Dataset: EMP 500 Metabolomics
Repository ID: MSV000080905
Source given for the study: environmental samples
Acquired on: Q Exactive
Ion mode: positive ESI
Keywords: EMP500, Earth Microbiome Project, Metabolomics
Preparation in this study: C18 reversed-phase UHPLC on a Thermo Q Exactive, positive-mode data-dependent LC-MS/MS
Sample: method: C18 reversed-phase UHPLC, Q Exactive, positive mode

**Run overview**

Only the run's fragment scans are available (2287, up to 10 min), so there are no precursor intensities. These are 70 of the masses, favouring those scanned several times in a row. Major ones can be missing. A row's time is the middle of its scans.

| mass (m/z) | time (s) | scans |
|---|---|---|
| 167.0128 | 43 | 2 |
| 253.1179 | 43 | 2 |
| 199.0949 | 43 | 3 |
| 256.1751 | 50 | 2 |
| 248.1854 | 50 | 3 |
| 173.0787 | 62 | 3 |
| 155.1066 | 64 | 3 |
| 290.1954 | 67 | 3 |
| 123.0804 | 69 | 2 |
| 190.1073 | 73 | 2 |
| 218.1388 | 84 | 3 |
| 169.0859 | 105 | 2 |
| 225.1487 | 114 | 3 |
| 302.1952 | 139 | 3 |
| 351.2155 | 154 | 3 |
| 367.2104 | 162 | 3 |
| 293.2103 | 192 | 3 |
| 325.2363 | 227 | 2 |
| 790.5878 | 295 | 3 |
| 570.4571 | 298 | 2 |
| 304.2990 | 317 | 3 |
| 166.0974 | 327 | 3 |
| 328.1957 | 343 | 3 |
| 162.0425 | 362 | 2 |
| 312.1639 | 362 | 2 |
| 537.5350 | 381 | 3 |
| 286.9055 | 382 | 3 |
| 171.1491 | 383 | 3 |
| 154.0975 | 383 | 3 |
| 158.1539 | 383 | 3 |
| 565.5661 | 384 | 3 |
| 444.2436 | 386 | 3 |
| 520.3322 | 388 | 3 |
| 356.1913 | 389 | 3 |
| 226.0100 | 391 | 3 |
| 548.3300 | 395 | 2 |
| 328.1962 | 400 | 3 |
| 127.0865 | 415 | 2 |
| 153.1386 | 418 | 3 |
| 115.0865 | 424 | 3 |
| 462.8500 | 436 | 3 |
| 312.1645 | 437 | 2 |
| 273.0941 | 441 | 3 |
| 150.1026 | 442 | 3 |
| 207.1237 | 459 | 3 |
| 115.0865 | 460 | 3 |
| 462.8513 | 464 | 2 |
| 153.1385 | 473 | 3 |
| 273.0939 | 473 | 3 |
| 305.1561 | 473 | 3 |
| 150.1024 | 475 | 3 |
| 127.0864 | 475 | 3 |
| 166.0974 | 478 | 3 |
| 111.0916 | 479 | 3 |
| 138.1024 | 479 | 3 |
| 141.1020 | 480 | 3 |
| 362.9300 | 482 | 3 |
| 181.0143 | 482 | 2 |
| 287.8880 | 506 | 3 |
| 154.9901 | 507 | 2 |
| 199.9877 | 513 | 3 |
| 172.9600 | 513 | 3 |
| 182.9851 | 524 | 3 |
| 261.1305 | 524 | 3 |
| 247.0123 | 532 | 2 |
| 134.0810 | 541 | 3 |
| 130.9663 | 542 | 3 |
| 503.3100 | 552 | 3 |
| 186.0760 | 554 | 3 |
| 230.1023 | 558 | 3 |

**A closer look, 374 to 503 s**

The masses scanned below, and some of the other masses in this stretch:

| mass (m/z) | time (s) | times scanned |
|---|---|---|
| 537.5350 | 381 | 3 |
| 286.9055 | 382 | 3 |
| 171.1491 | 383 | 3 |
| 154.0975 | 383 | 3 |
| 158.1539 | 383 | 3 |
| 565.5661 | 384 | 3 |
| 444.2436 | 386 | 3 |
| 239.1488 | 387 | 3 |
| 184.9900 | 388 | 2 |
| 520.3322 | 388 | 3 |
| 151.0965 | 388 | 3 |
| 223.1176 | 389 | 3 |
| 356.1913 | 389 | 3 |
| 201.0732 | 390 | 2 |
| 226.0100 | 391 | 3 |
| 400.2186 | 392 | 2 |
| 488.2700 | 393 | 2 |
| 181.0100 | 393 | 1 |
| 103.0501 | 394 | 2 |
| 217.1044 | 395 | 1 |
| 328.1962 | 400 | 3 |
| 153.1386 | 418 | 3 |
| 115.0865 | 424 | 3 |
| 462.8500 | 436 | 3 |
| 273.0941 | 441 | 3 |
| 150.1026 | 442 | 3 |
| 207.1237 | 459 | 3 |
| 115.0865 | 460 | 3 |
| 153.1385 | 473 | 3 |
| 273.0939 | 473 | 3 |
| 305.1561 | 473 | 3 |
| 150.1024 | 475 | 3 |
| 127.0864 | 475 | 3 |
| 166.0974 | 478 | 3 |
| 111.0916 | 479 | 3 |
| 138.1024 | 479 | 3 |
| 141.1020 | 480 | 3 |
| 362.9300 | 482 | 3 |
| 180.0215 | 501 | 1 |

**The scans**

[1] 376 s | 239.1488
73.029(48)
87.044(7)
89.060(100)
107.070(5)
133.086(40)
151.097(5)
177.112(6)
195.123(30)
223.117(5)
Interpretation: Likely pentaethylene glycol, OCCOCCOCCOCCOCCO (C10H22O6, [M+H]+).
Assigned peaks:
73.029 = C3H5O2+
87.044 = C4H7O2+
89.060 = C4H9O2+
107.070 = C4H11O3+
133.086 = C6H13O3+
151.097 = C6H15O4+
177.112 = C8H17O4+
195.123 = C8H19O5+
223.117 = C9H19O6+
Structure candidates for C10H22O6 [M+H]+, most likely first:
88% pentaethylene glycol, OCCOCCOCCOCCOCCO
12% not listed

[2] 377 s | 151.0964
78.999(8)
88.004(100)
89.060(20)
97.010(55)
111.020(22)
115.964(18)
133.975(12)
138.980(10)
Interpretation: The ion is C6H15O4+. Much of the strong signal is not assigned to this ion.

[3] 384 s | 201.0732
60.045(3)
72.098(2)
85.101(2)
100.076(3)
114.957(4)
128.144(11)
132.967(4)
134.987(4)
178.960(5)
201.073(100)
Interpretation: Low-mass fragments fit 60.045 C2H6NO+.

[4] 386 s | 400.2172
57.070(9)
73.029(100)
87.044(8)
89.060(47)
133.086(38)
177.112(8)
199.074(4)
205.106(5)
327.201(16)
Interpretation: Ion formula probably C16H34NO10+.
Assigned peaks:
57.070 = C4H9+
73.029 = C3H5O2+
87.044 = C4H7O2+
89.060 = C4H9O2+
133.086 = C6H13O3+
177.112 = C8H17O4+
205.106 = C9H17O5+
327.201 = C14H31O8+
Structure candidates for C16H30O10 [M+NH4]+, most likely first:
38% O=C(O)CCOCCOCCOCCOCCOCCOCCC(=O)O
3% O=COCCOCCOCCOCCOCCOCCOCCOC=O (in silico)
59% not listed

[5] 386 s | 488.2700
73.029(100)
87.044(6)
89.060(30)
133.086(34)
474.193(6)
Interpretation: Ion formula probably C20H42NO12+.
Assigned peaks:
73.029 = C3H5O2+
87.044 = C4H7O2+
89.060 = C4H9O2+
133.086 = C6H13O3+
Structure candidates for C20H38O12 [M+NH4]+, most likely first:
12% O=COCCOCCOCCOCCOCCOCCOCCOCCOCCOC=O (in silico)
7% O=C(O)CCOCCOCCOCCOCCOCCOCCOCCOCCC(=O)O
81% not listed

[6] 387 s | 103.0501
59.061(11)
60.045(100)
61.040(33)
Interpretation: Likely Acetylurea, CC(=O)NC(N)=O (C3H6N2O2, [M+H]+).
Assigned peaks:
59.061 = C2H7N2+
60.045 = C2H6NO+
Structure candidates for C3H6N2O2 [M+H]+, most likely first:
80% Acetylurea, CC(=O)NC(N)=O
20% not listed

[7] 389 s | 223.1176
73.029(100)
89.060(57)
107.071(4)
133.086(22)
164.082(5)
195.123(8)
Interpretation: Tentatively 2-[2-[2-(2-hydroxyethoxy)ethoxy]ethoxy]ethyl formate, O=COCCOCCOCCOCCO (C9H18O6, [M+H]+).
Assigned peaks:
73.029 = C3H5O2+
89.060 = C4H9O2+
107.071 = C4H11O3+
133.086 = C6H13O3+
195.123 = C8H19O5+
Structure candidates for C9H18O6 [M+H]+, most likely first:
54% 2-[2-[2-(2-hydroxyethoxy)ethoxy]ethoxy]ethyl formate, O=COCCOCCOCCOCCO
46% not listed

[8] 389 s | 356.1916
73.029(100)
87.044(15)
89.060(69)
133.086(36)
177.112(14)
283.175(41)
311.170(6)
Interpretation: Ion C14H30NO9+, likely [M+NH4]+ of C14H26O9; structure open.
Assigned peaks:
73.029 = C3H5O2+
87.044 = C4H7O2+
89.060 = C4H9O2+
133.086 = C6H13O3+
177.112 = C8H17O4+
283.175 = C12H27O7+
311.170 = C13H27O8+
Structure candidates for C14H26O9 [M+NH4]+, most likely first:
34% O=C(O)CCOCCOCCOCCOCCOCCC(=O)O
6% O=COCCOCCOCCOCCOCCOCCOC=O (in silico)
60% not listed

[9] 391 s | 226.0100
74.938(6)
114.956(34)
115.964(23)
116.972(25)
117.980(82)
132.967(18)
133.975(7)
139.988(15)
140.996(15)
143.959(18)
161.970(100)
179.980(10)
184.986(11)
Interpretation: Reads as inorganic or metal-containing ion.

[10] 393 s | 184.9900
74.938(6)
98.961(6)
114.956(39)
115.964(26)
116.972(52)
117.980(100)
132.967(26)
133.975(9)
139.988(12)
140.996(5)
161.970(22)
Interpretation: Reads as inorganic or metal-containing ion.

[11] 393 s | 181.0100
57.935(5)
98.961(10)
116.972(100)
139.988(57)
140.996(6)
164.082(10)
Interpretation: Reads as inorganic or metal-containing ion. This scan alone may not settle the call.

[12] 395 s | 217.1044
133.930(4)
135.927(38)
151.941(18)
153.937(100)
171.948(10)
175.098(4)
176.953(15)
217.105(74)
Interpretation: Reads as inorganic or metal-containing ion.

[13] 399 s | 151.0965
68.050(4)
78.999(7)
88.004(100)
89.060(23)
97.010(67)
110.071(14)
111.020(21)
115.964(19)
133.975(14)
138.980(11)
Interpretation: The ion is C6H15O4+. Much of the strong signal is not assigned to this ion.

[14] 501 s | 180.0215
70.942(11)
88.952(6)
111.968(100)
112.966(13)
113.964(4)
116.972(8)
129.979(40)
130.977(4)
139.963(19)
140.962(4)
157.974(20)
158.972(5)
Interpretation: Reads as inorganic or metal-containing ion.

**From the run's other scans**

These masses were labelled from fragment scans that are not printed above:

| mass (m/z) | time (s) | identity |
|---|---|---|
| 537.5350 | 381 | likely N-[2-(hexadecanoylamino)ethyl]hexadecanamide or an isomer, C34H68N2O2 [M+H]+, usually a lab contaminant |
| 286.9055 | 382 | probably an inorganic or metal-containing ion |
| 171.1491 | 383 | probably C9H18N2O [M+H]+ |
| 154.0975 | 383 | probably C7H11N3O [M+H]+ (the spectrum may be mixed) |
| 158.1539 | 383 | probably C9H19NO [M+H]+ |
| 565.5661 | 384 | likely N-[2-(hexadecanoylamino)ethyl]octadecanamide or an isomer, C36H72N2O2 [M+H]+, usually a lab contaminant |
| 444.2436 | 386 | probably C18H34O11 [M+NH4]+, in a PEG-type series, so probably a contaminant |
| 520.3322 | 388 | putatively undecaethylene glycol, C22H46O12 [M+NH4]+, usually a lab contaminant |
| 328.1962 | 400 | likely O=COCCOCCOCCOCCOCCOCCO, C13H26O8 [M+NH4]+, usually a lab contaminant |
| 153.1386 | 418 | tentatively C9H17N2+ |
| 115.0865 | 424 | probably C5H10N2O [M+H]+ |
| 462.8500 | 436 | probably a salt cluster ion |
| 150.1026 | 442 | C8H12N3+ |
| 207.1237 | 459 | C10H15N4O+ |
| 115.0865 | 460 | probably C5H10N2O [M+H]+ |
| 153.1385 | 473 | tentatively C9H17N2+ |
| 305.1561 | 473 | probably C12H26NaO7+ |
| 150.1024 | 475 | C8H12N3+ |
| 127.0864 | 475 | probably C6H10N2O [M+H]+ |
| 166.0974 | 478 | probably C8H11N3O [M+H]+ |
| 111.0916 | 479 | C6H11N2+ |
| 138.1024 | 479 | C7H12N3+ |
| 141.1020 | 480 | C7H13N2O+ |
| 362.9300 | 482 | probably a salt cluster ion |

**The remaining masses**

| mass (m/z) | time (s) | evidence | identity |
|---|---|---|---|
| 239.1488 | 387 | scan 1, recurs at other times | likely pentaethylene glycol, C10H22O6 [M+H]+, usually a lab contaminant (perhaps background, or a peak's tail) |
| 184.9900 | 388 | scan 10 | probably an inorganic or metal-containing ion |
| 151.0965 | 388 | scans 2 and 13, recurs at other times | probably C6H15O4+ (the spectrum may be mixed) (perhaps background, or a peak's tail) |
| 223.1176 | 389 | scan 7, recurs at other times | tentatively 2-[2-[2-(2-hydroxyethoxy)ethoxy]ethoxy]ethyl formate, C9H18O6 [M+H]+, usually a lab contaminant (perhaps background, or a peak's tail) |
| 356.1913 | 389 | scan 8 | probably C14H26O9 [M+NH4]+, in a PEG-type series, so probably a contaminant |
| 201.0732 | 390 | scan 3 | no label |
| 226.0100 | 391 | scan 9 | probably an inorganic or metal-containing ion |
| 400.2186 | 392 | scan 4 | tentatively C16H34NO10+, in a PEG-type series, so probably a contaminant |
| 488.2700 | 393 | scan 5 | tentatively C20H42NO12+, in a PEG-type series, so probably a contaminant |
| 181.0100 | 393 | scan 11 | probably an inorganic or metal-containing ion |
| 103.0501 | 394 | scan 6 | likely Acetylurea, C3H6N2O2 [M+H]+ |
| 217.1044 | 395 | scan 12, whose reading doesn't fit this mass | no label |
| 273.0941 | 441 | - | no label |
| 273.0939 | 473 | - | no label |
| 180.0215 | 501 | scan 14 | probably an inorganic or metal-containing ion |